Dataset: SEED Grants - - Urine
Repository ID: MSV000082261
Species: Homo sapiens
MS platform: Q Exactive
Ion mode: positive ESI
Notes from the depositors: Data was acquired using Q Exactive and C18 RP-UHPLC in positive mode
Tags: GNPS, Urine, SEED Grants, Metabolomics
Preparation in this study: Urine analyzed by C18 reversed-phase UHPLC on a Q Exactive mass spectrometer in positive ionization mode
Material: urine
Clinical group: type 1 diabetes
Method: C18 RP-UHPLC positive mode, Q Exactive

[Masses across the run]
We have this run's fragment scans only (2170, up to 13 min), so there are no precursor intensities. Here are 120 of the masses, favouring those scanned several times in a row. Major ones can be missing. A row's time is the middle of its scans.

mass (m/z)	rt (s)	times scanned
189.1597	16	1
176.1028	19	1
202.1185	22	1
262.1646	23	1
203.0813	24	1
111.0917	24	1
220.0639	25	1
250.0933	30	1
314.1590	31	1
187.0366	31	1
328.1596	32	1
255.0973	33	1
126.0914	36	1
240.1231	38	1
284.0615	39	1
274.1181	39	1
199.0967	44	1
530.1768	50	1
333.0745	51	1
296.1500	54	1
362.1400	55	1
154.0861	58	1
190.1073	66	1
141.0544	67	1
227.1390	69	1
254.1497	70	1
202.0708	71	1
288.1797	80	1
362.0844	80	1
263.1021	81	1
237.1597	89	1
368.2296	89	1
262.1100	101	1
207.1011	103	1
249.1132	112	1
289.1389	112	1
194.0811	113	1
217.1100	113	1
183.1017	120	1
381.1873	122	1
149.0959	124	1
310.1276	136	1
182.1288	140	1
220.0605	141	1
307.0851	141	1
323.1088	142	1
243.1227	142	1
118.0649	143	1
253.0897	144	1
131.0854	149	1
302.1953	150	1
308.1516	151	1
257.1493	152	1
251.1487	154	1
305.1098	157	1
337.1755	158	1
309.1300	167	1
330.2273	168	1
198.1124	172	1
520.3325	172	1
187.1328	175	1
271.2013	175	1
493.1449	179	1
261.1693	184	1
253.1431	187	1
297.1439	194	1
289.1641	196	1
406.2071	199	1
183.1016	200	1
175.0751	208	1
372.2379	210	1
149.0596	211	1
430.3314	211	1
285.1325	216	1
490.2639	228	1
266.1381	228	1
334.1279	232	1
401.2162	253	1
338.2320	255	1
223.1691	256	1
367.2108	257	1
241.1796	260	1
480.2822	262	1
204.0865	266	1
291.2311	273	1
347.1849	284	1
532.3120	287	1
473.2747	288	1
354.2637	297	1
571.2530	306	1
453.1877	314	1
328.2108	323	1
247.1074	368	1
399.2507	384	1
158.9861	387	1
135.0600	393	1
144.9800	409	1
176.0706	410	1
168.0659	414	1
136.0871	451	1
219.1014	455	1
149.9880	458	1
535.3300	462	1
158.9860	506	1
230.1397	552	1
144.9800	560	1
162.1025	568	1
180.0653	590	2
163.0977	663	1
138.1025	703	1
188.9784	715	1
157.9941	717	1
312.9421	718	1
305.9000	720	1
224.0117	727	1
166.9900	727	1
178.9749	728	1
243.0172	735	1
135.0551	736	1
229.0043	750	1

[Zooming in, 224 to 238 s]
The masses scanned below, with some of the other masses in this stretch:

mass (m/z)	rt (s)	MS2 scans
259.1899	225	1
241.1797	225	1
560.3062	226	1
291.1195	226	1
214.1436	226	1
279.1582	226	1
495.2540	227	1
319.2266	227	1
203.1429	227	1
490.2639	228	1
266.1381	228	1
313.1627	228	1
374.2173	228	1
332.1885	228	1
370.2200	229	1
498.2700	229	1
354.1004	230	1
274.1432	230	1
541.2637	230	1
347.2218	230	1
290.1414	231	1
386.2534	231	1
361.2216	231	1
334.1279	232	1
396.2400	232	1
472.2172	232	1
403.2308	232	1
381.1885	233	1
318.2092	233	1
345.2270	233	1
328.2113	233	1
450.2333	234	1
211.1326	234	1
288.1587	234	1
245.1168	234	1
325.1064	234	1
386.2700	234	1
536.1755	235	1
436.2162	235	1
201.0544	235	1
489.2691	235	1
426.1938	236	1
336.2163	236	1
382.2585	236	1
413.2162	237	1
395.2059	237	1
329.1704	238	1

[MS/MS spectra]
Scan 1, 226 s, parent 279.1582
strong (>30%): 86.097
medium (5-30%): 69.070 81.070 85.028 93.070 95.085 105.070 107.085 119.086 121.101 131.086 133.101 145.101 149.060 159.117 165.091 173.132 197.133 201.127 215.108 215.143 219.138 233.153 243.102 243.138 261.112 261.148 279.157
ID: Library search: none. Formula: undetermined. Losses from the precursor: H2O to 261.148, 2 H2O to 243.138, C2H4O2 to 219.138, CH2O2 + H2O to 215.143. Low-mass fragments fit 173.132 C13H17+, 159.117 C12H15+, 145.101 C11H13+, 133.101 C10H13+, 131.086 C10H11+, 121.101 C9H13+, 119.086 C9H11+, 107.085 C8H11+, 105.070 C8H9+, 95.085 C7H11+, 93.070 C7H9+, 86.097 C5H12N+, 85.028 C4H5O2+, 81.070 C6H9+, 69.070 C5H9+. Often a marker: 86.097 (leucine or isoleucine immonium); isomers are possible.

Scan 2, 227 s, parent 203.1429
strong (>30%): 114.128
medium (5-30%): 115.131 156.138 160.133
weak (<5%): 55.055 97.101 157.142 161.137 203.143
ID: Ion formula C14H19O+; adduct and structure open. Possibly formed in the source. Some main peaks are unassigned, so the spectrum may be mixed.

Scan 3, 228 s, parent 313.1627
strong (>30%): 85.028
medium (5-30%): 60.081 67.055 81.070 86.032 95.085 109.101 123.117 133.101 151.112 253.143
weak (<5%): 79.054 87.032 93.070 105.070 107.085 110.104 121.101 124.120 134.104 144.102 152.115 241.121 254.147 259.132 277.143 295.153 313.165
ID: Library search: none. Formula: undetermined. Low-mass fragments fit 133.101 C10H13+, 123.117 C9H15+, 109.101 C8H13+, 95.085 C7H11+, 85.028 C4H5O2+, 81.070 C6H9+, 67.055 C5H7+, 60.081 C3H10N+. Often a marker: 85.028 (the acylcarnitine marker); isomers are possible.

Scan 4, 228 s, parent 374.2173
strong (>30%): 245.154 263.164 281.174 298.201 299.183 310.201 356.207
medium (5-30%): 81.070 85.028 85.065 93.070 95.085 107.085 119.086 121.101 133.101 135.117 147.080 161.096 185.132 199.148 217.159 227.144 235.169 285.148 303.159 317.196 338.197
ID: Ion formula probably C18H32NO7+. This scan alone may not settle the call.
Peak assignments:
- 356.207 C18H30NO6+ loss of H2O
- 338.197 C18H28NO5+ loss of 2 H2O
- 317.196 C16H29O6+ loss of C2H3NO
- 310.201 C17H28NO4+ loss of CH2O2 + H2O
- 303.159 C18H23O4+
- 298.201 C16H28NO4+ loss of C2H4O3
- 285.148 C18H21O3+
- 281.174 C16H25O4+ loss of C2H7NO3
- 263.164 C16H23O3+
- 245.154 C16H21O2+
- 235.169 C15H23O2+
- 227.144 C16H19O+
- 217.159 C15H21O+
- 199.148 C15H19+
- 185.132 C14H17+
- 161.096 C11H13O+
- 147.080 C10H11O+
- 135.117 C10H15+
- 133.101 C10H13+
- 121.101 C9H13+
- 119.086 C9H11+
- 107.085 C8H11+
- 95.085 C7H11+
- 93.070 C7H9+
- 85.065 C5H9O+
- 85.028 C4H5O2+
- 81.070 C6H9+

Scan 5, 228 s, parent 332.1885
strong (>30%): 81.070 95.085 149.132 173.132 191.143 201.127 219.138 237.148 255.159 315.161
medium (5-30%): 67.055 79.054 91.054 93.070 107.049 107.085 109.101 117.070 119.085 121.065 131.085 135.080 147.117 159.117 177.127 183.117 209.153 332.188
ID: Ion formula C16H30NO4S+; adduct and structure open.
Peak assignments:
- 332.188 C16H30NO4S+ (precursor)
- 315.161 C16H27O4S+ loss of NH3
- 255.159 C14H23O4+ loss of C2H7NS
- 237.148 C14H21O3+
- 219.138 C14H19O2+
- 209.153 C13H21O2+
- 201.127 C14H17O+
- 191.143 C13H19O+
- 183.117 C14H15+
- 177.127 C12H17O+
- 173.132 C13H17+
- 159.117 C12H15+
- 149.132 C11H17+
- 147.117 C11H15+
- 135.080 C9H11O+
- 131.085 C10H11+
- 121.065 C8H9O+
- 119.085 C9H11+
- 117.070 C9H9+
- 109.101 C8H13+
- 107.085 C8H11+
- 107.049 C7H7O+
- 95.085 C7H11+
- 93.070 C7H9+
- 91.054 C7H7+
- 81.070 C6H9+
- 79.054 C6H7+
- 67.055 C5H7+

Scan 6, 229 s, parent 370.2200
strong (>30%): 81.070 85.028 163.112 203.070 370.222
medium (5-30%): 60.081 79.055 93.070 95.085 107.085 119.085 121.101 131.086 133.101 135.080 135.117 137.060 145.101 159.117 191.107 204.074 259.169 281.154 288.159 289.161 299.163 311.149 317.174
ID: Lipid: CAR 12:3;O2 (C19H31NO6, [M+H]+). Only the carbons, unsaturation and extra oxygens of the chain are known.
Peak assignments:
- 370.222 C19H32NO6+ (precursor)
- 317.174 C19H25O4+ loss of 2 H2O + NH3
- 311.149 C16H23O6+ loss of C3H9N
- 299.163 C19H23O3+
- 288.159 C17H22NO3+
- 281.154 C19H21O2+
- 259.169 C17H23O2+
- 203.070 C12H11O3+
- 191.107 C12H15O2+
- 163.112 C11H15O+
- 159.117 C12H15+
- 145.101 C11H13+
- 137.060 C8H9O2+
- 135.117 C10H15+
- 135.080 C9H11O+
- 133.101 C10H13+
- 131.086 C10H11+
- 121.101 C9H13+
- 119.085 C9H11+
- 107.085 C8H11+
- 95.085 C7H11+
- 93.070 C7H9+
- 85.028 C4H5O2+
- 81.070 C6H9+
- 79.055 C6H7+
- 60.081 C3H10N+

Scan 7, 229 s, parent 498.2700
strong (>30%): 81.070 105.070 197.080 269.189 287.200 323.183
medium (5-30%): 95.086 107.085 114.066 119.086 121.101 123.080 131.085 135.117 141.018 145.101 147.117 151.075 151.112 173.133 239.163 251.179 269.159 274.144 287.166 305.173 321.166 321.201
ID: Likely formula C25H36O9 ([M+NH4]+, ion C25H40NO9+).
Peak assignments:
- 287.200 C19H27O2+
- 274.144 C16H20NO3+
- 269.189 C19H25O+
- 269.159 C11H25O7+
- 251.179 C19H23+
- 197.080 C10H13O4+
- 173.133 C13H17+
- 151.112 C10H15O+
- 151.075 C9H11O2+
- 147.117 C11H15+
- 145.101 C11H13+
- 141.018 C6H5O4+
- 135.117 C10H15+
- 131.085 C10H11+
- 123.080 C8H11O+
- 121.101 C9H13+
- 119.086 C9H11+
- 107.085 C8H11+
- 105.070 C8H9+
- 95.086 C7H11+
- 81.070 C6H9+

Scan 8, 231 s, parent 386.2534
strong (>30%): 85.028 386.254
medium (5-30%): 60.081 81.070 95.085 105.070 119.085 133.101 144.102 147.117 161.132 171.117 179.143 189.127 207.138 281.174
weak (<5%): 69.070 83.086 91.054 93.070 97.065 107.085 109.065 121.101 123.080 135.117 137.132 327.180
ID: Fragments are those of a acylcarnitine. Mass fits CAR 13:2;O2, C20H35NO6, as [M+H]+.
Peak assignments:
- 386.254 C20H36NO6+ (precursor)
- 281.174 C16H25O4+
- 207.138 C13H19O2+
- 189.127 C13H17O+
- 179.143 C12H19O+
- 171.117 C13H15+
- 161.132 C12H17+
- 147.117 C11H15+
- 144.102 C7H14NO2+
- 137.132 C10H17+
- 135.117 C10H15+
- 133.101 C10H13+
- 119.085 C9H11+
- 105.070 C8H9+
- 95.085 C7H11+
- 85.028 C4H5O2+
- 81.070 C6H9+
- 60.081 C3H10N+

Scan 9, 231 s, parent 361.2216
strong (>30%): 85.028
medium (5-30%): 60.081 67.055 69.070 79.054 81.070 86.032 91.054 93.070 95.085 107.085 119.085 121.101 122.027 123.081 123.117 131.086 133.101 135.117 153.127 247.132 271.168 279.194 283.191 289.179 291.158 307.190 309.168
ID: Likely formula C18H32O7 ([M+H]+, ion C18H33O7+).
Peak assignments:
- 309.168 C17H25O5+
- 307.190 C18H27O4+ loss of 3 H2O
- 291.158 C17H23O4+
- 289.179 C18H25O3+
- 283.191 C16H27O4+ loss of C2H6O3
- 271.168 C18H23O2+
- 247.132 C15H19O3+
- 153.127 C10H17O+
- 135.117 C10H15+
- 133.101 C10H13+
- 131.086 C10H11+
- 123.117 C9H15+
- 123.081 C8H11O+
- 121.101 C9H13+
- 119.085 C9H11+
- 107.085 C8H11+
- 95.085 C7H11+
- 93.070 C7H9+
- 91.054 C7H7+
- 85.028 C4H5O2+
- 81.070 C6H9+
- 79.054 C6H7+
- 69.070 C5H9+
- 67.055 C5H7+

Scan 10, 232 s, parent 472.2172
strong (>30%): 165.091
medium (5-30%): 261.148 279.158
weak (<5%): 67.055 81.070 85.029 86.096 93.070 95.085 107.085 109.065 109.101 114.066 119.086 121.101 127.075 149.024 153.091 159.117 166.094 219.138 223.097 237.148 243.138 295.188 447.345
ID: Likely alpha-CEHC glucuronide, Cc1c(C)c2c(c(C)c1OC1OC(C(=O)O)C(O)C(O)C1O)CCC(C)(CCC(=O)O)O2 or a close isomer (C22H30O10, [M+NH4]+). Likely class: Organooxygen compounds.
Peak assignments:
- 279.158 C16H23O4+
- 261.148 C16H21O3+
- 165.091 C10H13O2+
Candidates for C22H30O10 [M+NH4]+, with the chance of each:
- alpha-CEHC glucuronide, Cc1c(C)c2c(c(C)c1OC1OC(C(=O)O)C(O)C(O)C1O)CCC(C)(CCC(=O)O)O2: 0.36
- not listed: 0.64

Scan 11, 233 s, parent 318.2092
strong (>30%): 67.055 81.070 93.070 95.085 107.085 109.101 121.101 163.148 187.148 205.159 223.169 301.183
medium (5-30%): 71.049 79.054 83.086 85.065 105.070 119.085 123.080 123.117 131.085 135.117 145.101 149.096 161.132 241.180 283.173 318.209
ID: Likely formula C16H28O3S ([M+NH4]+, ion C16H32NO3S+).
Peak assignments:
- 318.209 C16H32NO3S+ (precursor)
- 301.183 C16H29O3S+ loss of NH3
- 283.173 C16H27O2S+ loss of H2O + NH3
- 241.180 C14H25O3+ loss of C2H7NS
- 223.169 C14H23O2+
- 205.159 C14H21O+
- 187.148 C14H19+
- 163.148 C12H19+
- 161.132 C12H17+
- 149.096 C10H13O+
- 145.101 C11H13+
- 135.117 C10H15+
- 131.085 C10H11+
- 123.117 C9H15+
- 123.080 C8H11O+
- 121.101 C9H13+
- 119.085 C9H11+
- 109.101 C8H13+
- 107.085 C8H11+
- 105.070 C8H9+
- 95.085 C7H11+
- 93.070 C7H9+
- 85.065 C5H9O+
- 83.086 C6H11+
- 81.070 C6H9+
- 79.054 C6H7+
- 71.049 C4H7O+
- 67.055 C5H7+

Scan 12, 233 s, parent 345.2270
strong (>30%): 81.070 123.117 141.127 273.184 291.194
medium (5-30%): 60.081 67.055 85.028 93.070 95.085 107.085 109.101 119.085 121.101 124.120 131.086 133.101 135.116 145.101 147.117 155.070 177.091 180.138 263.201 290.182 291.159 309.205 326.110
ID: Likely formula C18H32O6 ([M+H]+, ion C18H33O6+).
Peak assignments:
- 309.205 C18H29O4+ loss of 2 H2O
- 291.194 C18H27O3+ loss of 3 H2O
- 273.184 C18H25O2+
- 263.201 C17H27O2+
- 177.091 C11H13O2+
- 155.070 C8H11O3+
- 147.117 C11H15+
- 145.101 C11H13+
- 141.127 C9H17O+
- 135.116 C10H15+
- 133.101 C10H13+
- 131.086 C10H11+
- 123.117 C9H15+
- 121.101 C9H13+
- 119.085 C9H11+
- 109.101 C8H13+
- 107.085 C8H11+
- 95.085 C7H11+
- 93.070 C7H9+
- 85.028 C4H5O2+
- 81.070 C6H9+
- 67.055 C5H7+

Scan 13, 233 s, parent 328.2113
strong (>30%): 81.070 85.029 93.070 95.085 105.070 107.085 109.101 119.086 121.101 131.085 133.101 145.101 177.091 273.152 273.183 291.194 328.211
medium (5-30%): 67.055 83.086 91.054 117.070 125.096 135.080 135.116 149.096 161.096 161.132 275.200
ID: Ion formula probably C17H30NO5+.
Peak assignments:
- 328.211 C17H30NO5+ (precursor)
- 177.091 C11H13O2+
- 161.132 C12H17+
- 161.096 C11H13O+
- 149.096 C10H13O+
- 145.101 C11H13+
- 135.116 C10H15+
- 135.080 C9H11O+
- 133.101 C10H13+
- 131.085 C10H11+
- 125.096 C8H13O+
- 121.101 C9H13+
- 119.086 C9H11+
- 117.070 C9H9+
- 109.101 C8H13+
- 107.085 C8H11+
- 105.070 C8H9+
- 95.085 C7H11+
- 93.070 C7H9+
- 91.054 C7H7+
- 85.029 C4H5O2+
- 83.086 C6H11+
- 81.070 C6H9+
- 67.055 C5H7+

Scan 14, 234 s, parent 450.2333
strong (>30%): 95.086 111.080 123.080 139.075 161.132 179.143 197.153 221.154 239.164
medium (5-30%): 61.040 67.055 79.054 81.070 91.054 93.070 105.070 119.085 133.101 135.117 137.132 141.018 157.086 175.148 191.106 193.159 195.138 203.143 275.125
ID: Likely formula C20H32O10 ([M+NH4]+, ion C20H36NO10+).
Peak assignments:
- 239.164 C14H23O3+
- 221.154 C14H21O2+
- 203.143 C14H19O+
- 197.153 C12H21O2+
- 195.138 C12H19O2+
- 193.159 C13H21O+
- 191.106 C12H15O2+
- 179.143 C12H19O+
- 175.148 C13H19+
- 161.132 C12H17+
- 157.086 C8H13O3+
- 141.018 C6H5O4+
- 139.075 C8H11O2+
- 137.132 C10H17+
- 135.117 C10H15+
- 133.101 C10H13+
- 123.080 C8H11O+
- 119.085 C9H11+
- 111.080 C7H11O+
- 105.070 C8H9+
- 95.086 C7H11+
- 93.070 C7H9+
- 91.054 C7H7+
- 81.070 C6H9+
- 79.054 C6H7+
- 67.055 C5H7+

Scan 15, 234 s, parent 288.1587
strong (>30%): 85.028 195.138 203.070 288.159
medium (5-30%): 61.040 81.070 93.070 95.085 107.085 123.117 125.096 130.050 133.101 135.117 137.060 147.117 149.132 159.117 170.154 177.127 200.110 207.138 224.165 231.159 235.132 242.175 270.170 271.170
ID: [M+H]+ of C17H21NO3; best candidate, uncertain: Feruperin, COc1cc(C=CC=CC(=O)N2CCCCC2)ccc1O. This scan alone may not settle the call.
Peak assignments:
- 288.159 C17H22NO3+ (precursor)
- 235.132 C14H19O3+ loss of C3H3N
- 207.138 C13H19O2+ loss of C4H3NO
- 203.070 C12H11O3+ loss of C5H11N
- 195.138 C12H19O2+ loss of C5H3NO
- 177.127 C12H17O+
- 159.117 C12H15+
- 149.132 C11H17+
- 147.117 C11H15+
- 137.060 C8H9O2+
- 135.117 C10H15+
- 133.101 C10H13+
- 130.050 C5H8NO3+
- 125.096 C8H13O+
- 123.117 C9H15+
- 107.085 C8H11+
- 95.085 C7H11+
- 93.070 C7H9+
- 85.028 C4H5O2+
- 81.070 C6H9+
Candidates for C17H21NO3 [M+H]+, with the chance of each:
- Feruperin, COc1cc(C=CC=CC(=O)N2CCCCC2)ccc1O: 0.54
- not listed: 0.46

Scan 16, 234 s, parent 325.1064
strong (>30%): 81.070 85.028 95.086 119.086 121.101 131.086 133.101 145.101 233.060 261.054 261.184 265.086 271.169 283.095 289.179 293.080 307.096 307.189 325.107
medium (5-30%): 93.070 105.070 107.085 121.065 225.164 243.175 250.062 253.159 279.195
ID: Ion formula probably C19H17O5+.
Peak assignments:
- 325.107 C19H17O5+ (precursor)
- 307.096 C19H15O4+ loss of H2O
- 293.080 C18H13O4+ loss of CH4O
- 265.086 C17H13O3+ loss of C2H4O2
- 261.054 C17H9O3+
- 250.062 C16H10O3+•
- 233.060 C16H9O2+ loss of C3H8O3
- 145.101 C11H13+
- 131.086 C10H11+
- 121.065 C8H9O+
- 119.086 C9H11+
- 107.085 C8H11+
- 105.070 C8H9+
- 95.086 C7H11+
- 93.070 C7H9+
- 85.028 C4H5O2+
- 81.070 C6H9+

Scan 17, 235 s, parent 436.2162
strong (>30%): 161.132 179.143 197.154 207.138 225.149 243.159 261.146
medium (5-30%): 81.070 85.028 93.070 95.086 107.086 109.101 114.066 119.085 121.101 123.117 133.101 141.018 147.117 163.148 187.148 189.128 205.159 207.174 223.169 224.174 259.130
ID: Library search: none. Formula: undetermined. Low-mass fragments fit 163.148 C12H19+, 161.132 C12H17+, 147.117 C11H15+, 133.101 C10H13+, 123.117 C9H15+, 121.101 C9H13+, 119.085 C9H11+, 114.066 C4H8N3O+, 109.101 C8H13+, 107.086 C8H11+, 95.086 C7H11+, 93.070 C7H9+, 85.028 C4H5O2+, 81.070 C6H9+.

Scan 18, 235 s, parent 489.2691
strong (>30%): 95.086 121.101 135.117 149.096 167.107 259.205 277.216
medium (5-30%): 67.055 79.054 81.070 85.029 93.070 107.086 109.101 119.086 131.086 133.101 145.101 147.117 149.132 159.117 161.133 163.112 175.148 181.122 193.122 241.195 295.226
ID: Likely formula C24H40O10 ([M+H]+, ion C24H41O10+).
Peak assignments:
- 295.226 C18H31O3+
- 277.216 C18H29O2+
- 259.205 C18H27O+
- 241.195 C18H25+
- 193.122 C12H17O2+
- 181.122 C11H17O2+
- 175.148 C13H19+
- 167.107 C10H15O2+
- 163.112 C11H15O+
- 161.133 C12H17+
- 159.117 C12H15+
- 149.132 C11H17+
- 149.096 C10H13O+
- 147.117 C11H15+
- 145.101 C11H13+
- 135.117 C10H15+
- 133.101 C10H13+
- 131.086 C10H11+
- 121.101 C9H13+
- 119.086 C9H11+
- 109.101 C8H13+
- 107.086 C8H11+
- 95.086 C7H11+
- 93.070 C7H9+
- 85.029 C4H5O2+
- 81.070 C6H9+
- 79.054 C6H7+
- 67.055 C5H7+

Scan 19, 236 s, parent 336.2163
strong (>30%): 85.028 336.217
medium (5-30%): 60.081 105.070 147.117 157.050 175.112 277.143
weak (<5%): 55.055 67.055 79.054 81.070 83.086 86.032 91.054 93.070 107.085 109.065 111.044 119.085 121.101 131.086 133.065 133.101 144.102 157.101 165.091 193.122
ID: Ion formula C19H30NO4+; adduct and structure open.
Peak assignments:
- 336.217 C19H30NO4+ (precursor)
- 277.143 C16H21O4+ loss of C3H9N
- 175.112 C12H15O+
- 157.050 C7H9O4+
- 147.117 C11H15+
- 119.085 C9H11+
- 105.070 C8H9+
- 91.054 C7H7+
- 85.028 C4H5O2+
- 60.081 C3H10N+

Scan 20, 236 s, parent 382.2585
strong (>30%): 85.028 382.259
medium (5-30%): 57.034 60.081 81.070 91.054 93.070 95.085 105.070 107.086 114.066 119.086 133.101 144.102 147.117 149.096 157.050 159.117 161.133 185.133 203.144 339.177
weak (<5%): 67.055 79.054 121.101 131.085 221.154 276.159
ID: [M+H]+ of CAR 14:3;O, C21H35NO5 (rule-based lipid annotation).
Peak assignments:
- 382.259 C21H36NO5+ (precursor)
- 221.154 C14H21O2+
- 203.144 C14H19O+
- 185.133 C14H17+
- 161.133 C12H17+
- 159.117 C12H15+
- 157.050 C7H9O4+
- 149.096 C10H13O+
- 147.117 C11H15+
- 144.102 C7H14NO2+
- 133.101 C10H13+
- 131.085 C10H11+
- 121.101 C9H13+
- 119.086 C9H11+
- 107.086 C8H11+
- 105.070 C8H9+
- 95.085 C7H11+
- 93.070 C7H9+
- 91.054 C7H7+
- 85.028 C4H5O2+
- 81.070 C6H9+
- 79.054 C6H7+
- 67.055 C5H7+
- 60.081 C3H10N+
- 57.034 C3H5O+

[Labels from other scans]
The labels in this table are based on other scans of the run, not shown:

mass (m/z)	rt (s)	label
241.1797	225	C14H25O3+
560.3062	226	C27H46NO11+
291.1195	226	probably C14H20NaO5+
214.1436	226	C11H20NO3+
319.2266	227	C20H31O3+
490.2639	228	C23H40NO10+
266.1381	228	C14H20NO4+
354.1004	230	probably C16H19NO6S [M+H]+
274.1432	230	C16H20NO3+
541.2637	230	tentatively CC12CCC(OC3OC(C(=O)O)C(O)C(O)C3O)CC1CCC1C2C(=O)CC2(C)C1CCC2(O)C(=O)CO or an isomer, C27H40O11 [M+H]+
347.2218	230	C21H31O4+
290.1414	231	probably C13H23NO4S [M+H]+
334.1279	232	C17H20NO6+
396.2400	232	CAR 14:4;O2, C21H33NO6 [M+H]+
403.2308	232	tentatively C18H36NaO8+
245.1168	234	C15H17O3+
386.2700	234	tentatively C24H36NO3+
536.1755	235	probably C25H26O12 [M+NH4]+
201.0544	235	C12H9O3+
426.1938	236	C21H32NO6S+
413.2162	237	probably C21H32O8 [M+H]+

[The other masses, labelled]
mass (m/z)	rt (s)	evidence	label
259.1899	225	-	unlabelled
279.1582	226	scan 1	unlabelled
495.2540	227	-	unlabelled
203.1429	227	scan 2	probably C14H19O+ (the spectrum may be mixed)
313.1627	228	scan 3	unlabelled
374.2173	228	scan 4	tentatively C18H32NO7+
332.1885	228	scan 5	C16H30NO4S+
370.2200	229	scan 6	CAR 12:3;O2, C19H31NO6 [M+H]+
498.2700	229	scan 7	probably C25H36O9 [M+NH4]+
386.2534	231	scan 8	CAR 13:2;O2, C20H35NO6 [M+H]+
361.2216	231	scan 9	probably C18H32O7 [M+H]+
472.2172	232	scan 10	likely alpha-CEHC glucuronide or an isomer, C22H30O10 [M+NH4]+
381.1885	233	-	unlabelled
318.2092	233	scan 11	probably C16H28O3S [M+NH4]+
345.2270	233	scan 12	probably C18H32O6 [M+H]+
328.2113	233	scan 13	tentatively C17H30NO5+
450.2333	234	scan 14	probably C20H32O10 [M+NH4]+
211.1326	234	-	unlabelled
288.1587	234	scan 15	tentatively Feruperin, C17H21NO3 [M+H]+
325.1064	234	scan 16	tentatively C19H17O5+
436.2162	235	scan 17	unlabelled
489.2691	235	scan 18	probably C24H40O10 [M+H]+
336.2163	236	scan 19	C19H30NO4+
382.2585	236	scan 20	CAR 14:3;O, C21H35NO5 [M+H]+
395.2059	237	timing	probably [M+H-H2O]+ of the molecule that gives 413.2162 (C21H32O8)
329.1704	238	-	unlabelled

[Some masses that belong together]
- At 237 s, 2 masses probably come from one molecule, C21H32O8: 413.2162 [M+H]+ and 395.2059 [M+H-H2O]+.